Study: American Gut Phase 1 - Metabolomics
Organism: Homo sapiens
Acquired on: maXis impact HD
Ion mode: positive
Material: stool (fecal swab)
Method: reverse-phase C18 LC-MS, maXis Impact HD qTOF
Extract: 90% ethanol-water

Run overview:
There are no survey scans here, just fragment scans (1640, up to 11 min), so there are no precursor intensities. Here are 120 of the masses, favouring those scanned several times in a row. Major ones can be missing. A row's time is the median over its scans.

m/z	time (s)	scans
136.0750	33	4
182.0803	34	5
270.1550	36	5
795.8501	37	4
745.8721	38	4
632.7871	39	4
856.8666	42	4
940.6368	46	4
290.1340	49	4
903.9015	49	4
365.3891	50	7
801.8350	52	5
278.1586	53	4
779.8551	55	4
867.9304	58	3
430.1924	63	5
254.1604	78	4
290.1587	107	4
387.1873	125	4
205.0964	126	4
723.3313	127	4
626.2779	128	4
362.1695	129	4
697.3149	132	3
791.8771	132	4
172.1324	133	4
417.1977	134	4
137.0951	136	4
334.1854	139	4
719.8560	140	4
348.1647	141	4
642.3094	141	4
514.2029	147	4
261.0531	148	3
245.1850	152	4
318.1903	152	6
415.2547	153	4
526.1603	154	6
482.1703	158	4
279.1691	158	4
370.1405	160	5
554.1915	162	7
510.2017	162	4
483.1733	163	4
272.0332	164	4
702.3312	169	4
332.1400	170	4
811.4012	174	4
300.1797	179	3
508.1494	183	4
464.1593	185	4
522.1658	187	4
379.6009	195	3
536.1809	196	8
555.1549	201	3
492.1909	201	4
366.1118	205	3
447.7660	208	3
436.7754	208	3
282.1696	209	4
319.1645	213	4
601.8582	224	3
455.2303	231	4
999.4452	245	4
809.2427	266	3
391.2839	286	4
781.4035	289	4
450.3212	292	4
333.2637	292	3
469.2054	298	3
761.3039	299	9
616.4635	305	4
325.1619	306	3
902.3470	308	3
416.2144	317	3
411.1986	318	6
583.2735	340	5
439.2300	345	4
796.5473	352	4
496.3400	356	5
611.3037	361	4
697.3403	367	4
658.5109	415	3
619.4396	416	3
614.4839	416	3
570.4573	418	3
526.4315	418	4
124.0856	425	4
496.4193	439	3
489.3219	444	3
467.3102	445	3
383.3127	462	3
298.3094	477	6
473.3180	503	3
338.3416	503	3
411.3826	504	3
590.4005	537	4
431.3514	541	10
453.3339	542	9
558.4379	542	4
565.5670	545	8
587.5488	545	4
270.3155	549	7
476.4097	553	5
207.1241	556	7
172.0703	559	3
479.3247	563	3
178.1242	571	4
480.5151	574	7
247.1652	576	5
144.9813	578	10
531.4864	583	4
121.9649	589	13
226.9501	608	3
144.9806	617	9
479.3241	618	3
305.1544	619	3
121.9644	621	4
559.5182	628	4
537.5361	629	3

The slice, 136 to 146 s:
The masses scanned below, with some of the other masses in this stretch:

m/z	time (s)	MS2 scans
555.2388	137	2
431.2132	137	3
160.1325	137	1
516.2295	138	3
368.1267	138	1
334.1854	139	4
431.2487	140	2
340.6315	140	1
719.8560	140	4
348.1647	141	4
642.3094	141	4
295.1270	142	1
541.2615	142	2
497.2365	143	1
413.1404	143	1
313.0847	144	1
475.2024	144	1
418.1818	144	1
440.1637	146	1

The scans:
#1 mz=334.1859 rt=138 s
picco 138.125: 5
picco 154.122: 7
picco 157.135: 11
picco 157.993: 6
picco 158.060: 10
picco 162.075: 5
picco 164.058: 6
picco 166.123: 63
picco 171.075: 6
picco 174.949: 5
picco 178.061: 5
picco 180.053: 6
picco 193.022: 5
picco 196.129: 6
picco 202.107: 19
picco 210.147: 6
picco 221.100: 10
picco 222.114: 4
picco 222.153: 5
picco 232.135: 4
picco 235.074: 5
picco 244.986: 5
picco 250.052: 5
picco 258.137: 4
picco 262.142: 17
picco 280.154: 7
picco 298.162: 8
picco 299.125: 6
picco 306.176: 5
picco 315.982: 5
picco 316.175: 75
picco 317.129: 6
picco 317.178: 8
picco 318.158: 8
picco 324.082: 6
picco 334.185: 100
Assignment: Tentative composition C15H28NO7+.
Peak formulas, by exact mass:
- 154.122 = C9H16NO+
- 158.060 = C10H8NO+
- 166.123 = C10H16NO+
- 202.107 = C9H16NO4+
- 210.147 = C12H20NO2+
- 262.142 = C15H20NO3+
- 280.154 = C15H22NO4+
- 316.175 = C15H26NO6+
- 334.185 = C15H28NO7+ precursor

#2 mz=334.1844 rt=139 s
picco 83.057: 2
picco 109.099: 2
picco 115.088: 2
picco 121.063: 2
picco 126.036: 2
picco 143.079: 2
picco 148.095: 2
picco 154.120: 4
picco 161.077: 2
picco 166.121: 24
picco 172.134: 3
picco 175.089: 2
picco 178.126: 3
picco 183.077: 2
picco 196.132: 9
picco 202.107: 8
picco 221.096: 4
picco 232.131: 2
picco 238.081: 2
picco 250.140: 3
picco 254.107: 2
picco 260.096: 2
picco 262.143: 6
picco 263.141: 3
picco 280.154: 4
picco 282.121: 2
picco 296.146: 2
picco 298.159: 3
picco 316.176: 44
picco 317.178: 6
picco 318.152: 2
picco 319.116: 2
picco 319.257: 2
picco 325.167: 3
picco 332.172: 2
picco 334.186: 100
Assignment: Ion C15H28NO7+, likely [M+H]+ of C15H27NO7; structure open.
Peak formulas, by exact mass:
- 166.121 = C10H16NO+
- 172.134 = C9H18NO2+
- 196.132 = C11H18NO2+
- 202.107 = C9H16NO4+
- 262.143 = C15H20NO3+
- 280.154 = C15H22NO4+
- 316.176 = C15H26NO6+
- 334.186 = C15H28NO7+ precursor

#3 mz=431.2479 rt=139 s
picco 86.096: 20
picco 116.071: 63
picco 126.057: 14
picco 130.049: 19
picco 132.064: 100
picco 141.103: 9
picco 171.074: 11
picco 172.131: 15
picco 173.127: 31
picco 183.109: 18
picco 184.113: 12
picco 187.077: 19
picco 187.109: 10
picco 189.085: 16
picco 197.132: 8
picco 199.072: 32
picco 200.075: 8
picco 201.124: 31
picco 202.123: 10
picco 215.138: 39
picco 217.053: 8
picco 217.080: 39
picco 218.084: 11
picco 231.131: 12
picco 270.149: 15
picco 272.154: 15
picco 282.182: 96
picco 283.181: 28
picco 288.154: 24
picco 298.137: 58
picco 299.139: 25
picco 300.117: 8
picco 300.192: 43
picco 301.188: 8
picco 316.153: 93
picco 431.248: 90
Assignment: Ion C19H35N4O7+, likely [M+H]+ of C19H34N4O7; structure open. This scan alone may not settle the call.
Peak formulas, by exact mass:
- 86.096 = C5H12N+
- 116.071 = C5H10NO2+
- 130.049 = C5H8NO3+
- 141.103 = C7H13N2O+
- 183.109 = C4H15N4O4+
- 197.132 = C15H17+
- 199.072 = C8H11N2O4+
- 202.123 = C13H16NO+
- 215.138 = C10H19N2O3+
- 217.080 = C8H13N2O5+
- 270.149 = C17H20NO2+
- 282.182 = C14H24N3O3+
- 283.181 = C18H23N2O+
- 288.154 = C12H22N3O5+
- 298.137 = C13H20N3O5+
- 300.117 = C12H18N3O6+
- 300.192 = C14H26N3O4+
- 301.188 = C13H25N4O4+
- 316.153 = C18H22NO4+
- 431.248 = C19H35N4O7+ precursor

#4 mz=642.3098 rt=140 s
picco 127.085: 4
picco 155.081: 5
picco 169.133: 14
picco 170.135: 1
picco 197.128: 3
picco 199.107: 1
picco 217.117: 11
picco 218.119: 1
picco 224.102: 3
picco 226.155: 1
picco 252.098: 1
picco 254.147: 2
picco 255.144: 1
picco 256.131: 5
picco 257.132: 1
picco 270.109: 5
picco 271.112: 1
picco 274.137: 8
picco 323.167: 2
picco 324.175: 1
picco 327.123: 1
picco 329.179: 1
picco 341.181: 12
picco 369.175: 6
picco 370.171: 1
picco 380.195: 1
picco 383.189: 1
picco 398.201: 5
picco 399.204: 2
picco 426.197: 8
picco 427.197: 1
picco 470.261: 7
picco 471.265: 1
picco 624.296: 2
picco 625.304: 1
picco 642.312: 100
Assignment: Ion C27H44N7O11+, likely [M+H]+ of C27H43N7O11; structure open.
Peak formulas, by exact mass:
- 155.081 = C7H11N2O2+
- 169.133 = C9H17N2O+
- 197.128 = C10H17N2O2+
- 199.107 = C9H15N2O3+
- 217.117 = C9H17N2O4+
- 224.102 = C10H14N3O3+
- 226.155 = C11H20N3O2+
- 257.132 = C20H17+
- 274.137 = C9H18N6O4+•
- 323.167 = C10H23N6O6+
- 624.296 = C27H42N7O10+
- 642.312 = C27H44N7O11+ precursor

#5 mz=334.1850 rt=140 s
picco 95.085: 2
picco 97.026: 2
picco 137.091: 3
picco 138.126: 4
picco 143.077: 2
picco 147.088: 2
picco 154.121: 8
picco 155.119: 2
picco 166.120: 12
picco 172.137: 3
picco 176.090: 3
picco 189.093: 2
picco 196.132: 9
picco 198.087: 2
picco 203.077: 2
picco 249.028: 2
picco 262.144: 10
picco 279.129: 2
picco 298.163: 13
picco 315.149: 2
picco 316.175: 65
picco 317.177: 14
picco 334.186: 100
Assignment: Ion C15H28NO7+, likely [M+H]+ of C15H27NO7; structure open.
Peak formulas, by exact mass:
- 138.126 = C9H16N+
- 196.132 = C11H18NO2+
- 262.144 = C15H20NO3+
- 298.163 = C15H24NO5+
- 316.175 = C15H26NO6+
- 334.186 = C15H28NO7+ precursor

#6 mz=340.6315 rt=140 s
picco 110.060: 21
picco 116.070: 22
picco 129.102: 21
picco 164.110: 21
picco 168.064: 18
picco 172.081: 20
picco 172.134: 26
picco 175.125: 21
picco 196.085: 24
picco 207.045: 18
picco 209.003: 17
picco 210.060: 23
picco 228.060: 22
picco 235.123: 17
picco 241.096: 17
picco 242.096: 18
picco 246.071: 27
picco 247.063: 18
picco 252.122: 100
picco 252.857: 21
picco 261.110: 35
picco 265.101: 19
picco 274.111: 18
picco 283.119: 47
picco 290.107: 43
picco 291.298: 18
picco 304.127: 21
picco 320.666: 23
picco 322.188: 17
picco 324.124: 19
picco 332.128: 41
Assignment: Low-mass fragments fit 129.102 C6H13N2O+, 116.070 C5H10NO2+.

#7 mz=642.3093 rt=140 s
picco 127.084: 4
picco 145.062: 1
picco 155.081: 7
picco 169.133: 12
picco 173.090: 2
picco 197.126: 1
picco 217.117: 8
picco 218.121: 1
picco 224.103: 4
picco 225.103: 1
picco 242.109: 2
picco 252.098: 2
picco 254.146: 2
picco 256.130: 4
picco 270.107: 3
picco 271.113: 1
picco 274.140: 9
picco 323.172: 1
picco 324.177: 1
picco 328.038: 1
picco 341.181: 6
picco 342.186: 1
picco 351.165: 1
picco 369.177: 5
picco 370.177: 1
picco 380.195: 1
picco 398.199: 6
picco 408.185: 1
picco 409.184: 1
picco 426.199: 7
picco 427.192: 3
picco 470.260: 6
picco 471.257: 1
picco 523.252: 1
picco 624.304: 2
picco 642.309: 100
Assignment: Ion C27H44N7O11+, likely [M+H]+ of C27H43N7O11; structure open.
Peak formulas, by exact mass:
- 155.081 = C7H11N2O2+
- 169.133 = C9H17N2O+
- 197.126 = C8H15N5O+•
- 217.117 = C9H17N2O4+
- 224.103 = C10H14N3O3+
- 225.103 = C14H13N2O+
- 242.109 = C5H16N5O6+
- 254.146 = C7H20N5O5+
- 323.172 = C15H23N4O4+
- 426.199 = C18H28N5O7+
- 523.252 = C23H35N6O8+
- 642.309 = C27H44N7O11+ precursor

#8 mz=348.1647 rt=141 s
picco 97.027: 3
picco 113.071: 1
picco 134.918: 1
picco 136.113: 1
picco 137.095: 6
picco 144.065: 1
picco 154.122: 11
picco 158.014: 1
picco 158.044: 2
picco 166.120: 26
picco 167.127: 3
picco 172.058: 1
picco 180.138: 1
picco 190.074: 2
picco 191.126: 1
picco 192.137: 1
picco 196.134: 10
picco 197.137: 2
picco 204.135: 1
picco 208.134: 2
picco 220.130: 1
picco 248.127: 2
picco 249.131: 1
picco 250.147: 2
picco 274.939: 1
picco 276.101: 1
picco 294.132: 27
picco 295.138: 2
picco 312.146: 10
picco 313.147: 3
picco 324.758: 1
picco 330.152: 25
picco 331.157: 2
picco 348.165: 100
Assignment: Ion C15H26NO8+, likely [M+H]+ of C15H25NO8; structure open.
Possible structures for C15H25NO8 [M+H]+ (probability):
- 14% O=C(O)CC1(CNC(=O)C2OC(O)C(O)C(O)C2O)CCCCC1 (in silico)
- 3% O=C(O)CC1(CNC2OC(C(=O)O)C(O)C(O)C2O)CCCCC1 (in silico)
- 83% other
Peak formulas, by exact mass:
- 97.027 = C5H5O2+
- 136.113 = C9H14N+
- 137.095 = C9H13O+
- 144.065 = C6H10NO3+
- 154.122 = C9H16NO+
- 158.044 = C6H8NO4+
- 180.138 = C11H18NO+
- 192.137 = C12H18NO+
- 196.134 = C11H18NO2+
- 208.134 = C12H18NO2+
- 248.127 = C14H18NO3+
- 294.132 = C15H20NO5+
- 330.152 = C15H24NO7+
- 348.165 = C15H26NO8+ precursor

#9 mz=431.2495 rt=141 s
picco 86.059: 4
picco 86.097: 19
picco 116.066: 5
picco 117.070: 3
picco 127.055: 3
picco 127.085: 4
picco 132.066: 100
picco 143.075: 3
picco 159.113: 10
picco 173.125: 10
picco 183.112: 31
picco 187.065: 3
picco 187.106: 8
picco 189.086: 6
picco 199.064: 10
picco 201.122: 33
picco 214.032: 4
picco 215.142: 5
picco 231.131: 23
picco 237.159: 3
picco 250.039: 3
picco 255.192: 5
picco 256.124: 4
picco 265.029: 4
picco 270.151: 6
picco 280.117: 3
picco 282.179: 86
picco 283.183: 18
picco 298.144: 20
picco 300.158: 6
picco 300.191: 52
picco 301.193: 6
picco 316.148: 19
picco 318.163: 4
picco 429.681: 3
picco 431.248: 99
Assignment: Ion C19H35N4O7+, likely [M+H]+ of C19H34N4O7; structure open. Class: Carboxylic acids and derivatives.
Peak formulas, by exact mass:
- 86.059 = C4H8NO+
- 132.066 = C5H10NO3+
- 159.113 = C7H15N2O2+
- 183.112 = C9H15N2O2+
- 189.086 = C7H13N2O4+
- 201.122 = C9H17N2O3+
- 215.142 = C15H19O+
- 282.179 = C14H24N3O3+
- 298.144 = C18H20NO3+
- 300.158 = C18H22NO3+
- 300.191 = C14H26N3O4+
- 316.148 = C13H22N3O6+
- 431.248 = C19H35N4O7+ precursor

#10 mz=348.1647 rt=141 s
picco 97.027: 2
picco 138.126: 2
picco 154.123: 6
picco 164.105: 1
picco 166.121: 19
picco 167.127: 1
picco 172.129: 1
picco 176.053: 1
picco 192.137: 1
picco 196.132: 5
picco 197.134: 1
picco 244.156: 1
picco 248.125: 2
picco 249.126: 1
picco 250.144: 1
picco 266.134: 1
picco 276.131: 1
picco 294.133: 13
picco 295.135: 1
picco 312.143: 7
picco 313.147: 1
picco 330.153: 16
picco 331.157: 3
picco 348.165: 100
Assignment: Tentative composition C14H23N5NaO4+. This ion alone may not settle the call.
Peak formulas, by exact mass:
- 154.123 = C9H16NO+
- 166.121 = C8H14N4+•
- 176.053 = C5H7N5NaO+
- 196.132 = C11H18NO2+
- 244.156 = C13H18N5+
- 248.125 = C12H19NNaO3+
- 330.153 = C14H21N5NaO3+
- 348.165 = C14H23N5NaO4+ precursor

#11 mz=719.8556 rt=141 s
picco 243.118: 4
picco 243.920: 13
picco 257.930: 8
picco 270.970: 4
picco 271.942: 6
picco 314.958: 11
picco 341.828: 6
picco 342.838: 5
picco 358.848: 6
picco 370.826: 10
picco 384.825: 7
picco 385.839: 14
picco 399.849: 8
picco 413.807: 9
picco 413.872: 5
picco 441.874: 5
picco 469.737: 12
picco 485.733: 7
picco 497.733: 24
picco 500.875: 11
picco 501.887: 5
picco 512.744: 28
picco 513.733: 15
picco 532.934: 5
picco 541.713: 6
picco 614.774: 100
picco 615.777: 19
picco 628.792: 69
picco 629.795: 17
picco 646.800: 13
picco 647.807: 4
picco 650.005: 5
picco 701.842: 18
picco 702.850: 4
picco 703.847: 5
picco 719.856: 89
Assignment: Mass differences fit H2O to 701.842, C3H9NO2 to 628.792.

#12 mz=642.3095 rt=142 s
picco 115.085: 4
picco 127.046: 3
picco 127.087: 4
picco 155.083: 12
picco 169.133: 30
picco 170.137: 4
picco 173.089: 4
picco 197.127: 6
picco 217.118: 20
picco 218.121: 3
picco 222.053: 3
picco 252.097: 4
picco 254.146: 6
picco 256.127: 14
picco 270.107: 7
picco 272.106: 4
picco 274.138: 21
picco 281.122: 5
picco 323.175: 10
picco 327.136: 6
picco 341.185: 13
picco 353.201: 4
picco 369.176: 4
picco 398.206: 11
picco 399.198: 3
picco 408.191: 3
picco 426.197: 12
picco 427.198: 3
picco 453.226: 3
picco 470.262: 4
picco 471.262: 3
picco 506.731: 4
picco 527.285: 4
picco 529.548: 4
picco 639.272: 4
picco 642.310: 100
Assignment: Ion C27H44N7O11+, likely [M+H]+ of C27H43N7O11; structure open.
Peak formulas, by exact mass:
- 127.087 = C6H11N2O+
- 169.133 = C9H17N2O+
- 197.127 = C8H15N5O+•
- 254.146 = C7H20N5O5+
- 270.107 = C11H16N3O5+
- 272.106 = C19H14NO+
- 281.122 = C11H21O8+
- 323.175 = C20H23N2O2+
- 341.185 = C20H25N2O3+
- 398.206 = C22H28N3O4+
- 408.191 = C11H30N5O11+
- 453.226 = C25H31N3O5+•
- 471.262 = C25H35N4O5+

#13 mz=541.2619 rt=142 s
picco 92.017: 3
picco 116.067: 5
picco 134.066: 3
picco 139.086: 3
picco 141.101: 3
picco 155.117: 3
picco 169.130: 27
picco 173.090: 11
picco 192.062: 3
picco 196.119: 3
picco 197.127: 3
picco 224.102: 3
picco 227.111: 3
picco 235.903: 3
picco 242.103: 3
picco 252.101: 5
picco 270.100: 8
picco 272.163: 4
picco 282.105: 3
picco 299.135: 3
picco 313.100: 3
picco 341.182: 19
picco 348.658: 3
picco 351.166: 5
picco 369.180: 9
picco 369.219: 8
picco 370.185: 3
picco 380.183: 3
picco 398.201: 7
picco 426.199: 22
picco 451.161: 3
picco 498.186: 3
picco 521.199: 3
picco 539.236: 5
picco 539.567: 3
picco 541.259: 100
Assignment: Ion C23H37N6O9+, likely [M+H]+ of C23H36N6O9; structure open. This scan alone may not settle the call.
Peak formulas, by exact mass:
- 139.086 = C7H11N2O+
- 155.117 = C8H15N2O+
- 192.062 = C5H10N3O5+
- 197.127 = C10H17N2O2+
- 224.102 = C10H14N3O3+
- 252.101 = C16H14NO2+
- 270.100 = C15H14N2O3+•
- 282.105 = C7H16N5O7+
- 369.180 = C21H25N2O4+
- 426.199 = C18H28N5O7+
- 541.259 = C23H37N6O9+ precursor

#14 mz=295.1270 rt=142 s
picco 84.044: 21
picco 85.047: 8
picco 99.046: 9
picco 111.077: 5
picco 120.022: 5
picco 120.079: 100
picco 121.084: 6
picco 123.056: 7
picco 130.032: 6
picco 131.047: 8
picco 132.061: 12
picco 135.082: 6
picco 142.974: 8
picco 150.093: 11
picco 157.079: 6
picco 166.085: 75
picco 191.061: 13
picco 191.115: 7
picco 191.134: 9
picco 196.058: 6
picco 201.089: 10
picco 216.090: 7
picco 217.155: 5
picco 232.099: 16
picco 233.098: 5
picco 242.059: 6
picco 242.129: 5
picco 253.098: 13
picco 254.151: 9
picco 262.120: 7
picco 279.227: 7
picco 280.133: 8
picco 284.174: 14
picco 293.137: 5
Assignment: Tentative composition C14H19N2O5+.

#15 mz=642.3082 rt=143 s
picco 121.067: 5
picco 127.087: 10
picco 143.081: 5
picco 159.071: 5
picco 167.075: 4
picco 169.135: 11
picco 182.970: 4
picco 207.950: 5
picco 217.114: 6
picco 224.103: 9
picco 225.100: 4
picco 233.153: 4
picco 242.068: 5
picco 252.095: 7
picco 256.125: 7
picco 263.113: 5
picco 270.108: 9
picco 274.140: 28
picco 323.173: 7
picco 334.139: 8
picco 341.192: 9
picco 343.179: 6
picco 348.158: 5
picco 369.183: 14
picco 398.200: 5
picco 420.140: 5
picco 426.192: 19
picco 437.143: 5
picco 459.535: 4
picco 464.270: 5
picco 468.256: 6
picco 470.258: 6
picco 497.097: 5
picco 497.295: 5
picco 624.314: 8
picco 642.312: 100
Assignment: Ion C27H44N7O11+, likely [M+H]+ of C27H43N7O11; structure open. This scan alone may not settle the call.
Peak formulas, by exact mass:
- 127.087 = C6H11N2O+
- 143.081 = C6H11N2O2+
- 224.103 = C10H14N3O3+
- 233.153 = C15H21O2+
- 256.125 = C6H18N5O6+
- 343.179 = C23H23N2O+
- 420.140 = C19H22N3O8+
- 437.143 = C21H25O10+
- 464.270 = C19H38N5O8+
- 497.295 = C24H41N4O7+
- 642.312 = C27H44N7O11+ precursor

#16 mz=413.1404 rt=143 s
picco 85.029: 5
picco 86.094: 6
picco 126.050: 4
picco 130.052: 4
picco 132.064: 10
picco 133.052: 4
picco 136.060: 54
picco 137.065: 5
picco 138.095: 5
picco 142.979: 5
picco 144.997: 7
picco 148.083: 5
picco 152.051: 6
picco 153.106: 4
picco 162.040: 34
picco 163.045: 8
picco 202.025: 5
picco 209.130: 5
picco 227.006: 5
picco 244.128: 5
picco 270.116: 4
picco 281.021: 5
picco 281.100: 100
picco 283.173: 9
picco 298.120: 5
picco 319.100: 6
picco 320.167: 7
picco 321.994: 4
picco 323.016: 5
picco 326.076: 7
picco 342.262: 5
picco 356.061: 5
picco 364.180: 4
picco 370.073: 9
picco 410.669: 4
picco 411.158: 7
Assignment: Likely N6-Threonylcarbamoyladenosine, CC(O)C(NC(=O)Nc1ncnc2c1ncn2C1OC(CO)C(O)C1O)C(=O)O or a close isomer (C15H20N6O8, [M+H]+). Class: Purine nucleosides.
Possible structures for C15H20N6O8 [M+H]+ (probability):
- 45% N6-Threonylcarbamoyladenosine, CC(O)C(NC(=O)Nc1ncnc2c1ncn2C1OC(CO)C(O)C1O)C(=O)O
- 4% CC(O)C(NC(=O)Nc1ncnc2c1ncn2C1(CO)OCC(O)C1O)C(=O)O
- 3% CC(O)C(NC(=O)Nc1ncnc2c1ncn2C1(O)COC(CO)C1O)C(=O)O
- 48% other
Peak formulas, by exact mass:
- 85.029 = C4H5O2+
- 136.060 = C4H10NO4+
- 281.100 = C10H13N6O4+
- 319.100 = C9H15N6O7+

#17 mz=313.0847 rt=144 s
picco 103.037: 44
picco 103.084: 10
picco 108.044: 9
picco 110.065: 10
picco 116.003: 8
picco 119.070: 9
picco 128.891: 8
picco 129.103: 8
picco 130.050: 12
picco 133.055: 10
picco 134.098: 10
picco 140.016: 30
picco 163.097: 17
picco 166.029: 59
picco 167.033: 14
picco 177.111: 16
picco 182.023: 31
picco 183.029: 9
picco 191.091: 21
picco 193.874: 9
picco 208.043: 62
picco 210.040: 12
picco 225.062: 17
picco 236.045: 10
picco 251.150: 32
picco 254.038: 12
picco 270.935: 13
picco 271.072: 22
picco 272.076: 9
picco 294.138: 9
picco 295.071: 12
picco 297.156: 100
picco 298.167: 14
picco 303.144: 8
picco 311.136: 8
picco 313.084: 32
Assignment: Tentative composition C13H17N2O5S+.

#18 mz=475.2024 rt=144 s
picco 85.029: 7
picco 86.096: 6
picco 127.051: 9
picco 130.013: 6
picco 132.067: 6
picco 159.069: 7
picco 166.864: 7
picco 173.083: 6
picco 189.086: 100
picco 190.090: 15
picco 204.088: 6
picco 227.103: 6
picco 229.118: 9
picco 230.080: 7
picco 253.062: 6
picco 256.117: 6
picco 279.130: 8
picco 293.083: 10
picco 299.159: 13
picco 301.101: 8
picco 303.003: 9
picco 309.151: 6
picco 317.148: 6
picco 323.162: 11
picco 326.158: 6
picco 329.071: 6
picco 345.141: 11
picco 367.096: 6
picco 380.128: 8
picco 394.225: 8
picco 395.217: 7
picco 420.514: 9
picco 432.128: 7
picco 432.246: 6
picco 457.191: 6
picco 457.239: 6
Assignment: Low-mass fragments fit 86.096 C5H12N+, 85.029 C4H5O2+.

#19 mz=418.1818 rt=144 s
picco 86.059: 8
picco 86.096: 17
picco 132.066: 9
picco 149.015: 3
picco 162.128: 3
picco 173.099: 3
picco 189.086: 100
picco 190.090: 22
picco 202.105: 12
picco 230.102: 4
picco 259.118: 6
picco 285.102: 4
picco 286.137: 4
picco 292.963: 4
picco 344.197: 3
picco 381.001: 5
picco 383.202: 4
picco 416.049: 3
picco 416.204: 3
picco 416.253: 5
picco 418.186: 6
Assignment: Low-mass fragments fit 132.066 C5H10NO3+, 86.096 C5H12N+. Possible markers: 86.096 (leucine or isoleucine immonium).

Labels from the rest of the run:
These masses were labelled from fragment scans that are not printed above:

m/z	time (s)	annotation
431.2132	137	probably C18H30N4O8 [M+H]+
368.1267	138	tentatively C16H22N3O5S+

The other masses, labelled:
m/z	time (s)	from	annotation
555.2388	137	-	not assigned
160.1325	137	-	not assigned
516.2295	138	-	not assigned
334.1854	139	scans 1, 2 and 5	probably C15H27NO7 [M+H]+
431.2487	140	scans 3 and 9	probably C19H34N4O7 [M+H]+
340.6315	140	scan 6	not assigned
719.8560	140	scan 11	not assigned
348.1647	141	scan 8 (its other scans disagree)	probably C15H25NO8 [M+H]+
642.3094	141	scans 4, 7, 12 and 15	probably C27H43N7O11 [M+H]+
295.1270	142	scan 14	tentatively C14H19N2O5+
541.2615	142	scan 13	probably C23H36N6O9 [M+H]+
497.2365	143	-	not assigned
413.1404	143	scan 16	likely N6-Threonylcarbamoyladenosine or an isomer, C15H20N6O8 [M+H]+
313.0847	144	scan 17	tentatively C13H17N2O5S+
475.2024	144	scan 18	not assigned
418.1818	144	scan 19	not assigned
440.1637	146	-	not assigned